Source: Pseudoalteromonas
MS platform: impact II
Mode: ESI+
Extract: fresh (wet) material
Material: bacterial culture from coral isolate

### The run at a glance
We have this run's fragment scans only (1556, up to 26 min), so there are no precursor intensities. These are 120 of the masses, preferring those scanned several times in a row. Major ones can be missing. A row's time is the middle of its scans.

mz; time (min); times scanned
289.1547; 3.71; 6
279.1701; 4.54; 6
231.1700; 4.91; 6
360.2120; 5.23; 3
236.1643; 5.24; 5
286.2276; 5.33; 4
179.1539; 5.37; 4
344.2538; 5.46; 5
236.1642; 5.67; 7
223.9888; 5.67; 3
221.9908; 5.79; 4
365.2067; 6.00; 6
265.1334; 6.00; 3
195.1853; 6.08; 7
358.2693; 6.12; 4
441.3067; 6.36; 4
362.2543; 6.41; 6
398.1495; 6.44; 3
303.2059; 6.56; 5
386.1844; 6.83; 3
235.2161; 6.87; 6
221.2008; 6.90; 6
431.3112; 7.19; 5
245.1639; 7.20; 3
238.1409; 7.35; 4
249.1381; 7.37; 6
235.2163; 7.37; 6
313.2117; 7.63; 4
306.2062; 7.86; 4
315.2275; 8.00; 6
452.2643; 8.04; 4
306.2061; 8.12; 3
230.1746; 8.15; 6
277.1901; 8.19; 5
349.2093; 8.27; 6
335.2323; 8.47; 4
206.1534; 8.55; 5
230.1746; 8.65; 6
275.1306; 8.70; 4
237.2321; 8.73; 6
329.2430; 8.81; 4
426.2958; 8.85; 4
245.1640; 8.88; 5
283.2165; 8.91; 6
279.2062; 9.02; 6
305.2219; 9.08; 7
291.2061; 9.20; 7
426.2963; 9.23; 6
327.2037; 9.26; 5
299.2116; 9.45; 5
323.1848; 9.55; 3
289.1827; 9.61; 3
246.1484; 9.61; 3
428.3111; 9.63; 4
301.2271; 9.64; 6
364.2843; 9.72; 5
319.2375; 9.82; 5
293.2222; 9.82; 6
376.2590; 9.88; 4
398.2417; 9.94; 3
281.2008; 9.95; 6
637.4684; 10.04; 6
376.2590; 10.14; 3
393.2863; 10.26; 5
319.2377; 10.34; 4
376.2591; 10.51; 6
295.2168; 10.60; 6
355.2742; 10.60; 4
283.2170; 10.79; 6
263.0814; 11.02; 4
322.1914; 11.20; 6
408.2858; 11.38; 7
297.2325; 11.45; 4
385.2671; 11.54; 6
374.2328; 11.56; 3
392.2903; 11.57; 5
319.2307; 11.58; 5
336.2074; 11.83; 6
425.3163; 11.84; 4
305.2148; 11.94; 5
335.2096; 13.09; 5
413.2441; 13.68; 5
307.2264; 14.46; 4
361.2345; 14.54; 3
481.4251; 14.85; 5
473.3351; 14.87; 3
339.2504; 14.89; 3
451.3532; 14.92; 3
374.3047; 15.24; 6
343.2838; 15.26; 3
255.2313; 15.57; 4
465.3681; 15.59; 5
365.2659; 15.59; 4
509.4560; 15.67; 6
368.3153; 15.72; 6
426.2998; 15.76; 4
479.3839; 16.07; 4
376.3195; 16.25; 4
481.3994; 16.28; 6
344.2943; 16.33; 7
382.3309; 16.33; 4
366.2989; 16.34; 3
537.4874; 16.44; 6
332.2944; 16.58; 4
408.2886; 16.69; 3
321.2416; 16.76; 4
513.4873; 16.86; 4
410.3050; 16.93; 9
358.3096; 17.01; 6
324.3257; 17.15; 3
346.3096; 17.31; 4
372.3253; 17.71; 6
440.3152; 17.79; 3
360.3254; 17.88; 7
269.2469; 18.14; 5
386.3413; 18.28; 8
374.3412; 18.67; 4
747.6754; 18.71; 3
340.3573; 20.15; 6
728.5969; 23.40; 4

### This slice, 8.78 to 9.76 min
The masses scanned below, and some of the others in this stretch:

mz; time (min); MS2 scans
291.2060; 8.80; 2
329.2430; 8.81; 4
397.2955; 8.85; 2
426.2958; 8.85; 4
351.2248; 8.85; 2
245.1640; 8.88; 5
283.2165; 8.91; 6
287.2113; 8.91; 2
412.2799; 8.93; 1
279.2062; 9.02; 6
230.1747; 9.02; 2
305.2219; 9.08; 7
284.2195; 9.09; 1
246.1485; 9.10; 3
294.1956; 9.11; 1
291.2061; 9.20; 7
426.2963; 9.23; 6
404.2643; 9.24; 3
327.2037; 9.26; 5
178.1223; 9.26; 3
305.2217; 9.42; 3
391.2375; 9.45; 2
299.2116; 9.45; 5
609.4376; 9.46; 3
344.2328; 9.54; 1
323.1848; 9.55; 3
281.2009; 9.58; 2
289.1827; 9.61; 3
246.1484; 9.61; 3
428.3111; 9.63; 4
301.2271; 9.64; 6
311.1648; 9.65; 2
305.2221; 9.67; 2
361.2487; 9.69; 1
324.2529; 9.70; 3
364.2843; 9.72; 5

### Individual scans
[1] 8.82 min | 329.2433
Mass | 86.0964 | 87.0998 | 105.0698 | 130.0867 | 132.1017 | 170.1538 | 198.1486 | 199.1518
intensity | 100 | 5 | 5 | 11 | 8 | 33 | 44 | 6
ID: C17H33N2O4+; most likely C17H32N2O4 as [M+H]+. No structure assigned. (p = 0.98).
Annotated peaks: 198.1486 = C11H20NO2+ loss of C6H13NO2 | 170.1538 = C10H20NO+ loss of C7H13NO3 | 132.1017 = C6H14NO2+ loss of C11H19NO2 | 130.0867 = C6H12NO2+ loss of C11H21NO2 | 105.0698 = C8H9+ | 86.0964 = C5H12N+

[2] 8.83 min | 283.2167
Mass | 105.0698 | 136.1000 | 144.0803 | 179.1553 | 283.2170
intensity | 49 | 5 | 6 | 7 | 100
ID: C19H27N2+; most likely C19H26N2 as [M+H]+. No structure assigned. (p = 0.84).
Candidates for C19H26N2 [M+H]+, with the chance of each: N,N'-bis[(1R)-1-phenylethyl]propane-1,3-diamine, CC(NCCCNC(C)c1ccccc1)c1ccccc1 (0.13) | something else (0.87)
Annotated peaks: 283.2170 = C19H27N2+ precursor | 144.0803 = C10H10N+ loss of C9H17N | 105.0698 = C8H9+ loss of C11H18N2

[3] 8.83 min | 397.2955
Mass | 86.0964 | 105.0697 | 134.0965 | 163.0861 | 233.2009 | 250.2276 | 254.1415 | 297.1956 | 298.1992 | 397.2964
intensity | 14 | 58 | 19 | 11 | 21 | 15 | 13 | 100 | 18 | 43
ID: Best ion formula, uncertain: C24H37N4O+. (p = 0.59).
Annotated peaks: 397.2964 = C24H37N4O+ precursor | 297.1956 = C19H25N2O+ loss of C5H12N2 | 254.1415 = C16H18N2O+• | 250.2276 = C15H28N3+ loss of C9H9NO | 233.2009 = C15H25N2+ loss of C9H12N2O | 163.0861 = C9H11N2O+ | 134.0965 = C9H12N+ | 105.0697 = C8H9+ | 86.0964 = C5H12N+

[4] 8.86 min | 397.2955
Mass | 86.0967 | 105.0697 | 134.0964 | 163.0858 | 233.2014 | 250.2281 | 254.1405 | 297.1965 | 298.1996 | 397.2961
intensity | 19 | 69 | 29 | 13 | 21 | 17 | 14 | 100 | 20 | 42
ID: Best ion formula, uncertain: C24H37N4O+. (p = 0.59).
Annotated peaks: 397.2961 = C24H37N4O+ precursor | 297.1965 = C19H25N2O+ loss of C5H12N2 | 254.1405 = C16H18N2O+• | 250.2281 = C15H28N3+ loss of C9H9NO | 233.2014 = C15H25N2+ loss of C9H12N2O | 163.0858 = C9H11N2O+ | 134.0964 = C9H12N+ | 105.0697 = C8H9+ | 86.0967 = C5H12N+

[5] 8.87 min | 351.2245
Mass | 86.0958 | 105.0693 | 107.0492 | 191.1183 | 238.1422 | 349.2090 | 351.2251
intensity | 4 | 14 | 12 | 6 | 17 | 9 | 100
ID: Appears at about the same time as scan 1, and the two masses fit one molecule, C17H32N2O4, as [M+H]+ there and [M+Na]+ here. The ion is then C17H32N2NaO4+.
Annotated peaks: 351.2251 = C17H32N2NaO4+ precursor | 191.1183 = C11H15N2O+ | 107.0492 = C7H7O+ | 105.0693 = C8H9+ | 86.0958 = C5H12N+

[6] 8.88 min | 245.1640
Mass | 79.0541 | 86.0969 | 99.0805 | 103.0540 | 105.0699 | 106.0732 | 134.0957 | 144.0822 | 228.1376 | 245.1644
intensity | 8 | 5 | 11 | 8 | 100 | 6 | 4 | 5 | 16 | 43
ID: Ion formula C15H21N2O+; adduct and structure open. (p = 0.99).
Candidates for C15H20N2O [M+H]+, with the chance of each: Tricladin A, CCC1(C)N=C(C)C(=O)N1CCc1ccccc1 (0.13) | something else (0.87)
Annotated peaks: 245.1644 = C15H21N2O+ precursor | 228.1376 = C15H18NO+ loss of NH3 | 134.0957 = C9H12N+ loss of C6H9NO | 105.0699 = C8H9+ loss of C7H12N2O | 103.0540 = C8H7+ loss of C7H14N2O | 99.0805 = C6H11O+ loss of C9H10N2 | 86.0969 = C5H12N+ loss of C10H9NO | 79.0541 = C6H7+ loss of C9H14N2O

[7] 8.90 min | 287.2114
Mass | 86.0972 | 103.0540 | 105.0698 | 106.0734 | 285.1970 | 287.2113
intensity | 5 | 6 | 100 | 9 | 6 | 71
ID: C18H27N2O+; most likely C18H26N2O as [M+H]+. No structure assigned. (p = 0.73).
Annotated peaks: 287.2113 = C18H27N2O+ precursor | 105.0698 = C8H9+ loss of C10H18N2O | 103.0540 = C8H7+ loss of C10H20N2O | 86.0972 = C5H12N+

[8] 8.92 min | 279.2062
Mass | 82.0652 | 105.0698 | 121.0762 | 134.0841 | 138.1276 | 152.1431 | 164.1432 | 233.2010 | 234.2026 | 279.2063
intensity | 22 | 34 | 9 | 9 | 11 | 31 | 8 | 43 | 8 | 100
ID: Ion formula C16H27N2O2+; adduct and structure open. (p = 0.98).
Annotated peaks: 279.2063 = C16H27N2O2+ precursor | 233.2010 = C15H25N2+ loss of CH2O2 | 164.1432 = C11H18N+ loss of C5H9NO2 | 152.1431 = C10H18N+ loss of C6H9NO2 | 138.1276 = C9H16N+ loss of C7H11NO2 | 134.0841 = C8H10N2+• | 121.0762 = C7H9N2+ loss of C9H18O2 | 105.0698 = C8H9+ loss of C8H18N2O2 | 82.0652 = C5H8N+ loss of C11H19NO2

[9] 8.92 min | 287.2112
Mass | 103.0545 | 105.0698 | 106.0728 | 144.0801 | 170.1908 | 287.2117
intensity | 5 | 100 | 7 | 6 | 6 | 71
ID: C18H27N2O+; most likely C18H26N2O as [M+H]+. No structure assigned. (p = 0.73).
Annotated peaks: 287.2117 = C18H27N2O+ precursor | 144.0801 = C10H10N+ loss of C8H17NO | 105.0698 = C8H9+ loss of C10H18N2O | 103.0545 = C8H7+ loss of C10H20N2O

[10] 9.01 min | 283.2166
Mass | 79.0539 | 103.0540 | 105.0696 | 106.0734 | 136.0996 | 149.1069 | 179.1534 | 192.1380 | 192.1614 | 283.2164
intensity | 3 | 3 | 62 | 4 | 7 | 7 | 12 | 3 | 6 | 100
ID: Ion formula C19H27N2+; adduct and structure open. (p = 0.99).
Annotated peaks: 283.2164 = C19H27N2+ precursor | 179.1534 = C11H19N2+ loss of C8H8 | 149.1069 = C9H13N2+ loss of C10H14 | 136.0996 = C8H12N2+• | 105.0696 = C8H9+ loss of C11H18N2 | 103.0540 = C8H7+ loss of C11H20N2 | 79.0539 = C6H7+

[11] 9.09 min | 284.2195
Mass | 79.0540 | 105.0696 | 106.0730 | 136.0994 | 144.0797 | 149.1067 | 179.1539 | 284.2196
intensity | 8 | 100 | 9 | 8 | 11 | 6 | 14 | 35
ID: Ion formula C19H27N2+; adduct and structure open. The selected precursor is its M+1 isotope peak. (p = 0.97)

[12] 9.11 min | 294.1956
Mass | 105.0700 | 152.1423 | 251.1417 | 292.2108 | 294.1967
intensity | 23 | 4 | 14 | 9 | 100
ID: C19H24N3+; most likely C19H23N3 as [M+H]+. No structure assigned. (p = 0.87).
Annotated peaks: 294.1967 = C19H24N3+ precursor | 251.1417 = C16H17N3+• | 152.1423 = C10H18N+ loss of C9H6N2 | 105.0700 = C8H9+ loss of C11H15N3

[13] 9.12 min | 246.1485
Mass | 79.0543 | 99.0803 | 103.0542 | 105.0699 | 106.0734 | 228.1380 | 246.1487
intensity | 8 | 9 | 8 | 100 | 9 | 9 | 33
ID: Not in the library, but it fragments like Enfenamic acid (O=C(O)c1ccccc1NCCc1ccccc1) offset by +4.0313 = +H4. Formula C15H19NO2, [M+H]+. Reads as four more hydrogens. The link is tentative.
Annotated peaks: 246.1487 = C15H20NO2+ precursor | 228.1380 = C15H18NO+ loss of H2O | 105.0699 = C8H9+ loss of C7H11NO2 | 103.0542 = C8H7+ loss of C7H13NO2 | 99.0803 = C6H11O+ loss of C9H9NO | 79.0543 = C6H7+ loss of C9H13NO2

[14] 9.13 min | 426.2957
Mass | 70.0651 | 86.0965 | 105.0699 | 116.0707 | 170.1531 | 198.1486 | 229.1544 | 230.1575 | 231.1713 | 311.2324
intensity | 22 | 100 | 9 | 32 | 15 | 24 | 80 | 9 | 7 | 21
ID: C22H40N3O5+; most likely C22H39N3O5 as [M+H]+. No structure assigned. (p = 0.98).
Annotated peaks: 311.2324 = C17H31N2O3+ loss of C5H9NO2 | 229.1544 = C11H21N2O3+ loss of C11H19NO2 | 198.1486 = C11H20NO2+ | 170.1531 = C10H20NO+ | 116.0707 = C5H10NO2+ | 105.0699 = C8H9+ | 86.0965 = C5H12N+ | 70.0651 = C4H8N+

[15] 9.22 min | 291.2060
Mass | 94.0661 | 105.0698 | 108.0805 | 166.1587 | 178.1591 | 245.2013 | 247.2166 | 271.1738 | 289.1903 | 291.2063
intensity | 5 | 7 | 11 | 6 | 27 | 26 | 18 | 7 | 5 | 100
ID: C17H27N2O2+; most likely C17H26N2O2 as [M+H]+. No structure assigned. (p = 0.77).
Annotated peaks: 291.2063 = C17H27N2O2+ precursor | 247.2166 = C16H27N2+ loss of CO2 | 245.2013 = C16H25N2+ loss of CH2O2 | 178.1591 = C12H20N+ loss of C5H7NO2 | 166.1587 = C11H20N+ loss of C6H7NO2 | 108.0805 = C7H10N+ loss of C10H17NO2 | 105.0698 = C8H9+ loss of C9H18N2O2

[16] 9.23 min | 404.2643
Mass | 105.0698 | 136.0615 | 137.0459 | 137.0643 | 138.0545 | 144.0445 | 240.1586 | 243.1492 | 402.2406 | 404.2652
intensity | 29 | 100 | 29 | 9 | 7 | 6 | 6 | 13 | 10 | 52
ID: C21H34N5O3+; most likely C21H33N5O3 as [M+H]+. No structure assigned. A better scan would help confirm this. (p = 0.86).
Candidates for C21H33N5O3 [M+H]+, with the chance of each: O=C(O)CCCCCCCCCCCCCCC(=O)Nc1ncnc2nc[nH]c12 (in silico) (0.16) | something else (0.84)
Annotated peaks: 404.2652 = C21H34N5O3+ precursor | 243.1492 = C15H19N2O+ loss of C6H15N3O2 | 240.1586 = C13H22NO3+ loss of C8H12N4 | 144.0445 = C9H6NO+ | 138.0545 = C7H8NO2+ | 137.0459 = C5H5N4O+ | 136.0615 = C5H6N5+ | 105.0698 = C8H9+

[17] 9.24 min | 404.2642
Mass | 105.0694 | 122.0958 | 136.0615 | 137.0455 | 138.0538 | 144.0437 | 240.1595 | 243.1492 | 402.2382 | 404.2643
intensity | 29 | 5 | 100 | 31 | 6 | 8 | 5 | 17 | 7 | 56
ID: C21H34N5O3+; most likely C21H33N5O3 as [M+H]+. No structure assigned. A better scan would help confirm this. (p = 0.89).
Candidates for C21H33N5O3 [M+H]+, with the chance of each: O=C(O)CCCCCCCCCCCCCCC(=O)Nc1ncnc2nc[nH]c12 (in silico) (0.16) | something else (0.84)
Annotated peaks: 404.2643 = C21H34N5O3+ precursor | 243.1492 = C15H19N2O+ loss of C6H15N3O2 | 240.1595 = C13H22NO3+ loss of C8H12N4 | 144.0437 = C9H6NO+ | 137.0455 = C5H5N4O+ | 136.0615 = C5H6N5+ | 122.0958 = C8H12N+ | 105.0694 = C8H9+

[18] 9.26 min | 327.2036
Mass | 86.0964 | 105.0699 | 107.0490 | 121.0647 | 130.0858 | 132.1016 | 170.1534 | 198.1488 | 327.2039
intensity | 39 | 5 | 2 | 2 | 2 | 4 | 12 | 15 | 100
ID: C18H28N2NaO2+; most likely C18H28N2O2 as [M+Na]+. No structure assigned. (p = 0.89). Class: Carboxylic acids and derivatives. This ion alone may not settle the call.
Annotated peaks: 327.2039 = C18H28N2NaO2+ precursor | 198.1488 = C11H20NO2+ loss of C7H8NNa | 170.1534 = C10H20NO+ loss of C8H8NNaO | 132.1016 = C6H14NO2+ loss of C12H14NNa | 130.0858 = C6H12NO2+ loss of C12H16NNa | 121.0647 = C8H9O+ | 107.0490 = C7H7O+ | 105.0699 = C8H9+ | 86.0964 = C5H12N+

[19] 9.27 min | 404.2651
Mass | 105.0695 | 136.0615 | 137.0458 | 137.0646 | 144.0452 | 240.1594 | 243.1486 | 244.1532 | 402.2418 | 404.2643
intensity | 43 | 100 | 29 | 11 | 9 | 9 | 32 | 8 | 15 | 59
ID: C21H34N5O3+; most likely C21H33N5O3 as [M+H]+. No structure assigned. A better scan would help confirm this. (p = 0.90).
Candidates for C21H33N5O3 [M+H]+, with the chance of each: O=C(O)CCCCCCCCCCCCCCC(=O)Nc1ncnc2nc[nH]c12 (in silico) (0.18) | something else (0.82)
Annotated peaks: 404.2643 = C21H34N5O3+ precursor | 243.1486 = C15H19N2O+ loss of C6H15N3O2 | 240.1594 = C13H22NO3+ loss of C8H12N4 | 137.0458 = C5H5N4O+ | 136.0615 = C5H6N5+ | 105.0695 = C8H9+

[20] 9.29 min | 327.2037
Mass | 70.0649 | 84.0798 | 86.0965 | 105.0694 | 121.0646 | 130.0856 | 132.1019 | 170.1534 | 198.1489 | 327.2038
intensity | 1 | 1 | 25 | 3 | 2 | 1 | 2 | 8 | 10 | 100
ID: C18H28N2NaO2+; most likely C18H28N2O2 as [M+Na]+. No structure assigned. This ion alone may not settle the call. (p = 0.90).
Annotated peaks: 327.2038 = C18H28N2NaO2+ precursor | 198.1489 = C11H20NO2+ loss of C7H8NNa | 170.1534 = C10H20NO+ loss of C8H8NNaO | 132.1019 = C6H14NO2+ loss of C12H14NNa | 130.0856 = C6H12NO2+ loss of C12H16NNa | 121.0646 = C8H9O+ | 105.0694 = C8H9+ | 86.0965 = C5H12N+ | 84.0798 = C5H10N+ | 70.0649 = C4H8N+

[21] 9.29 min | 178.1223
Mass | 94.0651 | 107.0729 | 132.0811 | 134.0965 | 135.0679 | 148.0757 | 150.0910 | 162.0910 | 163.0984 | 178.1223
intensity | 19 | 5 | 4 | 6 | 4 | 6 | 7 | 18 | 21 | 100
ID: C11H16NO+; most likely C11H15NO as [M+H]+. No structure assigned. (p = 0.90).
Annotated peaks: 178.1223 = C11H16NO+ precursor | 163.0984 = C10H13NO+• | 162.0910 = C10H12NO+ loss of CH4 | 150.0910 = C9H12NO+ loss of C2H4 | 148.0757 = C9H10NO+ loss of C2H6 | 135.0679 = C8H9NO+• | 134.0965 = C9H12N+ loss of C2H4O | 132.0811 = C9H10N+ loss of C2H6O | 107.0729 = C7H9N+• | 94.0651 = C6H8N+ loss of C5H8O

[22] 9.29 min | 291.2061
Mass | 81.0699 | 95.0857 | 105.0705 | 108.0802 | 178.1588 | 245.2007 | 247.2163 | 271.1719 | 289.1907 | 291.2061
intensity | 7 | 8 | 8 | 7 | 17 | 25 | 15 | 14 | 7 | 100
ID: C17H27N2O2+; most likely C17H26N2O2 as [M+H]+. No structure assigned. (p = 0.77).
Annotated peaks: 291.2061 = C17H27N2O2+ precursor | 247.2163 = C16H27N2+ loss of CO2 | 245.2007 = C16H25N2+ loss of CH2O2 | 178.1588 = C12H20N+ loss of C5H7NO2 | 108.0802 = C7H10N+ loss of C10H17NO2 | 105.0705 = C8H9+ loss of C9H18N2O2 | 95.0857 = C7H11+ loss of C10H16N2O2 | 81.0699 = C6H9+

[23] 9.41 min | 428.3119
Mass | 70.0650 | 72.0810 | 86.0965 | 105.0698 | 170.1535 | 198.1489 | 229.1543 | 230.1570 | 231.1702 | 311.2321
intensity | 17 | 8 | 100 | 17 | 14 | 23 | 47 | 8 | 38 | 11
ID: C22H42N3O5+; most likely C22H41N3O5 as [M+H]+. No structure assigned. (p = 0.94).
Annotated peaks: 311.2321 = C17H31N2O3+ loss of C5H11NO2 | 231.1702 = C11H23N2O3+ loss of C11H19NO2 | 229.1543 = C11H21N2O3+ loss of C11H21NO2 | 198.1489 = C11H20NO2+ | 170.1535 = C10H20NO+ | 105.0698 = C8H9+ | 86.0965 = C5H12N+ | 72.0810 = C4H10N+ | 70.0650 = C4H8N+

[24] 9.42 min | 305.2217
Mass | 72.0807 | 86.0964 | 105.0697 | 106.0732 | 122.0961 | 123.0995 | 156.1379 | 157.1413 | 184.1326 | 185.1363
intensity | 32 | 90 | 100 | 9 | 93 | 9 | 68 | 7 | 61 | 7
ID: C18H29N2O2+; most likely C18H28N2O2 as [M+H]+. No structure assigned. (p = 0.99).
Candidates for C18H28N2O2 [M+H]+, with the chance of each: 2-(butanoylamino)-4-methyl-N-(2-phenylethyl)pentanamide, CCCC(=O)NC(CC(C)C)C(=O)NCCc1ccccc1 (0.13) | CCCC(=O)NC(C(=O)NCCc1ccccc1)C(C)CC (in silico) (0.04) | something else (0.83)
Annotated peaks: 184.1326 = C10H18NO2+ loss of C8H11N | 156.1379 = C9H18NO+ loss of C9H11NO | 122.0961 = C8H12N+ loss of C10H17NO2 | 105.0697 = C8H9+ | 86.0964 = C5H12N+ | 72.0807 = C4H10N+

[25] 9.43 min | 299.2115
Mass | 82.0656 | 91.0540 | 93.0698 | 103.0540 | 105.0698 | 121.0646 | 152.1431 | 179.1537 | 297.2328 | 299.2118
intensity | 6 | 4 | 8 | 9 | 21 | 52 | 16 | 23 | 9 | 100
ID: Ion formula C19H27N2O+; adduct and structure open. (p = 0.99).
Annotated peaks: 299.2118 = C19H27N2O+ precursor | 179.1537 = C11H19N2+ loss of C8H8O | 152.1431 = C10H18N+ loss of C9H9NO | 121.0646 = C8H9O+ loss of C11H18N2 | 105.0698 = C8H9+ loss of C11H18N2O | 103.0540 = C8H7+ loss of C11H20N2O | 93.0698 = C7H9+ | 91.0540 = C7H7+ | 82.0656 = C5H8N+

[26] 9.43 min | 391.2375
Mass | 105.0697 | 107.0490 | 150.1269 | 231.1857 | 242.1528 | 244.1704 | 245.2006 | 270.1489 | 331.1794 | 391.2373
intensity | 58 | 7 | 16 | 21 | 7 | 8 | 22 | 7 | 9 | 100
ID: C25H31N2O2+ fits the precursor's mass; [M+H]+ of C25H30N2O2. Structure not assigned.
Annotated peaks: 391.2373 = C25H31N2O2+ precursor | 331.1794 = C22H23N2O+ loss of C3H8O | 270.1489 = C17H20NO2+ loss of C8H11N | 245.2006 = C16H25N2+ loss of C9H6O2 | 242.1528 = C16H20NO+ loss of C9H11NO | 231.1857 = C15H23N2+ loss of C10H8O2 | 150.1269 = C10H16N+ | 107.0490 = C7H7O+ | 105.0697 = C8H9+

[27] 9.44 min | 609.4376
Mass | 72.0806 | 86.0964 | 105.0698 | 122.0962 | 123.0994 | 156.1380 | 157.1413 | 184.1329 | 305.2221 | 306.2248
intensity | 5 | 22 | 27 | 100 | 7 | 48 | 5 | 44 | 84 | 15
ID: Appears at about the same time as scan 24, and together they fit one molecule, C18H28N2O2, as [M+H]+ there and [2M+H]+ here. So this ion is probably C36H57N4O4+.
Annotated peaks: 305.2221 = C18H29N2O2+ | 184.1329 = C10H18NO2+ | 156.1380 = C9H18NO+ | 122.0962 = C8H12N+ | 105.0698 = C8H9+ | 86.0964 = C5H12N+ | 72.0806 = C4H10N+

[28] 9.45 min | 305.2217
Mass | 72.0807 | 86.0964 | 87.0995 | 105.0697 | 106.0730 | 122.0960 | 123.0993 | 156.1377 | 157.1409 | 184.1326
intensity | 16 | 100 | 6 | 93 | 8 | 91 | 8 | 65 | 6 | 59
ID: C18H29N2O2+; most likely C18H28N2O2 as [M+H]+. No structure assigned. (p = 0.99). Class: Carboxylic acids and derivatives.
Candidates for C18H28N2O2 [M+H]+, with the chance of each: 2-(butanoylamino)-4-methyl-N-(2-phenylethyl)pentanamide, CCCC(=O)NC(CC(C)C)C(=O)NCCc1ccccc1 (0.13) | CCCC(=O)NC(C(=O)NCCc1ccccc1)C(C)CC (in silico) (0.04) | something else (0.83)
Annotated peaks: 184.1326 = C10H18NO2+ loss of C8H11N | 156.1377 = C9H18NO+ loss of C9H11NO | 122.0960 = C8H12N+ loss of C10H17NO2 | 105.0697 = C8H9+ | 86.0964 = C5H12N+ | 72.0807 = C4H10N+

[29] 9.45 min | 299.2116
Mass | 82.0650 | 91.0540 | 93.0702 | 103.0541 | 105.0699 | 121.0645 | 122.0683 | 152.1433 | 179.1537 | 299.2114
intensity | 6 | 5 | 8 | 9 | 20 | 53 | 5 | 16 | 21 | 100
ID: Ion formula C19H27N2O+; adduct and structure open. (p = 0.99).
Annotated peaks: 299.2114 = C19H27N2O+ precursor | 179.1537 = C11H19N2+ loss of C8H8O | 152.1433 = C10H18N+ loss of C9H9NO | 121.0645 = C8H9O+ loss of C11H18N2 | 105.0699 = C8H9+ loss of C11H18N2O | 103.0541 = C8H7+ loss of C11H20N2O | 93.0702 = C7H9+ | 91.0540 = C7H7+ | 82.0650 = C5H8N+

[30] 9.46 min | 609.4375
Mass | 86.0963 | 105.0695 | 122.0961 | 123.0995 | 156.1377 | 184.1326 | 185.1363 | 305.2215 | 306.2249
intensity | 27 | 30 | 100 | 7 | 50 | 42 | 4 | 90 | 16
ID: Elutes with scan 24, and the two masses fit one molecule, C18H28N2O2, as [M+H]+ there and [2M+H]+ here. The ion is then C36H57N4O4+.
Annotated peaks: 305.2215 = C18H29N2O2+ | 184.1326 = C10H18NO2+ | 156.1377 = C9H18NO+ | 122.0961 = C8H12N+ | 105.0695 = C8H9+ | 86.0963 = C5H12N+

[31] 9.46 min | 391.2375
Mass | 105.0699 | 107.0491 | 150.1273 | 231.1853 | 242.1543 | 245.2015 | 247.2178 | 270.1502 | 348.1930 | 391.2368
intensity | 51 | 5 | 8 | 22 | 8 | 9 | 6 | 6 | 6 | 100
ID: Formula candidates: C25H31N2O2+ 0.84. If right, neutral C25H30N2O2, [M+H]+. If C25H31N2O2+: assigned product ions: 245.2015 C16H25N2+, 242.1543 C16H20NO+, 231.1853 C15H23N2+, 150.1273 C10H16N+, 107.0491 C7H7O+, 105.0699 C8H9+. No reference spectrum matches.

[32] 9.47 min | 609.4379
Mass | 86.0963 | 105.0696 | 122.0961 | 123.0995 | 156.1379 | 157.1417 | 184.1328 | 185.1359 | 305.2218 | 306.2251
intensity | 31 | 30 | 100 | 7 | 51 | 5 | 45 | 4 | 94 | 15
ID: Appears at about the same time as scan 24, and together they fit one molecule, C18H28N2O2, as [M+H]+ there and [2M+H]+ here. Without that clue: The ion at 305.2218 would be the monomer if this is a proton-bound dimer. By mass alone: 122.0961 C8H12N+, 105.0696 C8H9+, 86.0963 C5H12N+. Formula: undetermined. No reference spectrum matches.

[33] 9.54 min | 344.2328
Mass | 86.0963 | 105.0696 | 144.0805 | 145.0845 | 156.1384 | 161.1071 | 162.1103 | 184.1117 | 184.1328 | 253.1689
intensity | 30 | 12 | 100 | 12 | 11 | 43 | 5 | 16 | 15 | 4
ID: C20H30N3O2+; most likely C20H29N3O2 as [M+H]+. No structure assigned. (p = 0.71). Class: Indoles and derivatives.
Annotated peaks: 253.1689 = C17H21N2+ loss of C3H9NO2 | 184.1328 = C10H18NO2+ loss of C10H12N2 | 184.1117 = C13H14N+ loss of C7H16N2O2 | 161.1071 = C10H13N2+ loss of C10H17NO2 | 156.1384 = C9H18NO+ loss of C11H12N2O | 144.0805 = C10H10N+ | 105.0696 = C8H9+ | 86.0963 = C5H12N+

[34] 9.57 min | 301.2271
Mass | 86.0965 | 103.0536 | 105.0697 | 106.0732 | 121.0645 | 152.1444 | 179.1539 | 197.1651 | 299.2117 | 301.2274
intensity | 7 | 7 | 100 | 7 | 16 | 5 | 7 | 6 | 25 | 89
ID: C19H29N2O+; most likely C19H28N2O as [M+H]+. No structure assigned. (p = 0.94).
Candidates for C19H28N2O [M+H]+, with the chance of each: CCC12CN3CC(CC)(CN(C1)C3c1ccc(C)cc1)C2O (0.06) | CCC12CN3CC(CC)(CN(C1)C3c1ccccc1C)C2O (0.05) | CCC12CN3CC(CC)(CN(C1)C3c1cccc(C)c1)C2O (0.03) | something else (0.86)
Annotated peaks: 301.2274 = C19H29N2O+ precursor | 197.1651 = C11H21N2O+ loss of C8H8 | 179.1539 = C11H19N2+ loss of C8H10O | 121.0645 = C8H9O+ loss of C11H20N2 | 105.0697 = C8H9+ loss of C11H20N2O | 103.0536 = C8H7+ loss of C11H22N2O | 86.0965 = C5H12N+

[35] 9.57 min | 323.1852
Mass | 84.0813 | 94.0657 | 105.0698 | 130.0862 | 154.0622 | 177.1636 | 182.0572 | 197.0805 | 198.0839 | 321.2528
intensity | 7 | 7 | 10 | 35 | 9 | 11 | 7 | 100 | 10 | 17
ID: C18H27O5+; most likely C18H26O5 as [M+H]+. No structure assigned. (p = 0.91).
Candidates for C18H26O5 [M+H]+, with the chance of each: COC1=C(OC)C(=O)C(CCCCCCCCC=O)=C(C)C1=O (0.33) | COc1c(O)c(C)c(CC=C(C)CCCC(C)=O)c(O)c1OC (in silico) (0.05) | 4-methyl-6-(2,3,4,5-tetramethoxy-6-methylphenyl)hex-4-enal, COc1c(C)c(CC=C(C)CCC=O)c(OC)c(OC)c1OC (0.04) | something else (0.58)
Annotated peaks: 197.0805 = C10H13O4+ loss of C8H14O | 177.1636 = C13H21+ loss of C5H6O5 | 105.0698 = C8H9+

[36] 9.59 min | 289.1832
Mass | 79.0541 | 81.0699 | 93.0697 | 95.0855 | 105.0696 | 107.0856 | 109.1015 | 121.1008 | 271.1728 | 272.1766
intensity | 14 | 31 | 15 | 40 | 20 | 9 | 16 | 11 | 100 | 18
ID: C15H29O3S+; most likely C15H28O3S as [M+H]+. No structure assigned. (p = 0.81).
Annotated peaks: 271.1728 = C15H27O2S+ loss of H2O | 121.1008 = C9H13+ | 109.1015 = C8H13+ loss of C7H16O3S | 107.0856 = C8H11+ | 105.0696 = C8H9+ | 95.0855 = C7H11+ loss of C8H18O3S | 93.0697 = C7H9+ | 81.0699 = C6H9+ | 79.0541 = C6H7+

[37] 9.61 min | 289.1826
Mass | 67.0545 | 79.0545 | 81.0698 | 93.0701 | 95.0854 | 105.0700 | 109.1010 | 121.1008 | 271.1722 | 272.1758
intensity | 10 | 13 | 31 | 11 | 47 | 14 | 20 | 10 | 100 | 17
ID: C15H29O3S+; most likely C15H28O3S as [M+H]+. No structure assigned. (p = 0.81).
Annotated peaks: 271.1722 = C15H27O2S+ loss of H2O | 121.1008 = C9H13+ | 109.1010 = C8H13+ loss of C7H16O3S | 105.0700 = C8H9+ | 95.0854 = C7H11+ loss of C8H18O3S | 93.0701 = C7H9+ | 81.0698 = C6H9+ | 79.0545 = C6H7+ | 67.0545 = C5H7+

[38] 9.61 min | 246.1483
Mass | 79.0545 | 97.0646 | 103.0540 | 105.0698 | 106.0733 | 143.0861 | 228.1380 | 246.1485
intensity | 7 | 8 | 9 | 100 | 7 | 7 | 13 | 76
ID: C15H20NO2+; most likely C15H19NO2 as [M+H]+. No structure assigned. (p = 0.95).
Annotated peaks: 246.1485 = C15H20NO2+ precursor | 228.1380 = C15H18NO+ loss of H2O | 143.0861 = C11H11+ loss of C4H9NO2 | 105.0698 = C8H9+ loss of C7H11NO2 | 103.0540 = C8H7+ loss of C7H13NO2 | 97.0646 = C6H9O+ loss of C9H11NO | 79.0545 = C6H7+ loss of C9H13NO2

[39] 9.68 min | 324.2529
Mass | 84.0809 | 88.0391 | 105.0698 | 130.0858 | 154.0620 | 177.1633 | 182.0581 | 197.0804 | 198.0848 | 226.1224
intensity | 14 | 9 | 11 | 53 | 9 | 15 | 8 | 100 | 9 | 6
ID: Best ion formula, uncertain: C19H34NO3+. Some main peaks are unassigned, so the spectrum may be mixed.

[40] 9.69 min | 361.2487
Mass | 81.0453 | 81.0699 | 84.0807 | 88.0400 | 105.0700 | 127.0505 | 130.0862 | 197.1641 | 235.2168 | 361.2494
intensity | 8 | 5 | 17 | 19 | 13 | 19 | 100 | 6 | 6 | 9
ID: Best ion formula, uncertain: C21H33N2O3+. (p = 0.65).
Annotated peaks: 361.2494 = C21H33N2O3+ precursor | 235.2168 = C15H27N2+ loss of C6H6O3 | 197.1641 = C11H21N2O+ loss of C10H12O2 | 130.0862 = C6H12NO2+ | 127.0505 = C5H7N2O2+ | 105.0700 = C8H9+ | 88.0400 = C3H6NO2+ | 84.0807 = C5H10N+ | 81.0699 = C6H9+ | 81.0453 = C4H5N2+

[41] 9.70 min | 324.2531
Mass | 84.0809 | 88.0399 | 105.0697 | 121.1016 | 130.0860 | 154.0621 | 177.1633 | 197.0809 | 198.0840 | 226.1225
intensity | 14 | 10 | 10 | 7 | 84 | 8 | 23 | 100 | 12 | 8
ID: Best ion formula, uncertain: C19H34NO3+. (p = 0.80).
Annotated peaks: 177.1633 = C13H21+ loss of C6H13NO3 | 130.0860 = C6H12NO2+ loss of C13H22O | 121.1016 = C9H13+ | 105.0697 = C8H9+ | 88.0399 = C3H6NO2+ | 84.0809 = C5H10N+

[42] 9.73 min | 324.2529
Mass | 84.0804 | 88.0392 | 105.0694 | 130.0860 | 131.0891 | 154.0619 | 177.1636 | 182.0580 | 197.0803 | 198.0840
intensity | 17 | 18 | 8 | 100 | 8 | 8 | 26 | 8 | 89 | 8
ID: Best ion formula, uncertain: C19H34NO3+. (p = 0.80).
Annotated peaks: 177.1636 = C13H21+ loss of C6H13NO3 | 130.0860 = C6H12NO2+ loss of C13H22O | 105.0694 = C8H9+ | 88.0392 = C3H6NO2+ | 84.0804 = C5H10N+

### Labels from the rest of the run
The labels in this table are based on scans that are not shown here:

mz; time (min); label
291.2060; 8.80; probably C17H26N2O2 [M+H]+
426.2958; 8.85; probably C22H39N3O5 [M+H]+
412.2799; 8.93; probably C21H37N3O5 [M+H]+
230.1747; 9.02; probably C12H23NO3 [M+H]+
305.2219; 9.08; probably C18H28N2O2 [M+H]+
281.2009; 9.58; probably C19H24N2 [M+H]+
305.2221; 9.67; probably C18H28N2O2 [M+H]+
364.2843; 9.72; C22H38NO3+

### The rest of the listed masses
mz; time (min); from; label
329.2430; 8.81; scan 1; probably C17H32N2O4 [M+H]+
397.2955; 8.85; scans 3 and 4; tentatively C24H37N4O+
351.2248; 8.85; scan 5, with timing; probably [M+Na]+ of the molecule that gives 329.2430 (C17H32N2O4)
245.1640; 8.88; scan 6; C15H21N2O+
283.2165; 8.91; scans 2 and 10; probably C19H26N2 [M+H]+
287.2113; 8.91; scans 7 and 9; probably C18H26N2O [M+H]+
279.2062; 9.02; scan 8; C16H27N2O2+
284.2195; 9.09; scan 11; perhaps an isotope peak of C19H27N2+
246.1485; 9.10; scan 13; probably C15H19NO2 [M+H]+
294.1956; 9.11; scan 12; probably C19H23N3 [M+H]+
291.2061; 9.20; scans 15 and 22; probably C17H26N2O2 [M+H]+
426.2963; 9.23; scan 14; probably C22H39N3O5 [M+H]+
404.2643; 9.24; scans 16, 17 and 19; probably C21H33N5O3 [M+H]+
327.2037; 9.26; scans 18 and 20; probably C18H28N2O2 [M+Na]+
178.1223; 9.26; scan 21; probably C11H15NO [M+H]+
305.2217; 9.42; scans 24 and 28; probably C18H28N2O2 [M+H]+
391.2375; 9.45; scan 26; probably C25H30N2O2 [M+H]+
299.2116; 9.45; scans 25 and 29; C19H27N2O+
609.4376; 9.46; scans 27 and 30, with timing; probably [2M+H]+ of the molecule that gives 305.2217 (C18H28N2O2)
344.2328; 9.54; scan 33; probably C20H29N3O2 [M+H]+
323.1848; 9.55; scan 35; probably C18H26O5 [M+H]+
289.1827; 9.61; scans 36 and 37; probably C15H28O3S [M+H]+
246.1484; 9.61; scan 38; probably C15H19NO2 [M+H]+
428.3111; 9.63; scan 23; probably C22H41N3O5 [M+H]+
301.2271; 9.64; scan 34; probably C19H28N2O [M+H]+
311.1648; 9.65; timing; probably [M+Na]+ of the molecule that gives 289.1827 (C15H28O3S)
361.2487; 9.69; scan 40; tentatively C21H33N2O3+
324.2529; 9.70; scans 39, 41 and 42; tentatively C19H34NO3+ (the spectrum may be mixed)

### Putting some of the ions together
- At 8.81 min, 2 masses probably come from one molecule, C17H32N2O4: 329.2430 [M+H]+ and 351.2248 [M+Na]+.
- At 9.42 min, 2 masses probably come from one molecule, C18H28N2O2: 305.2217 [M+H]+ and 609.4376 [2M+H]+.
- At 9.61 min, 2 masses probably come from one molecule, C15H28O3S: 289.1827 [M+H]+ and 311.1648 [M+Na]+.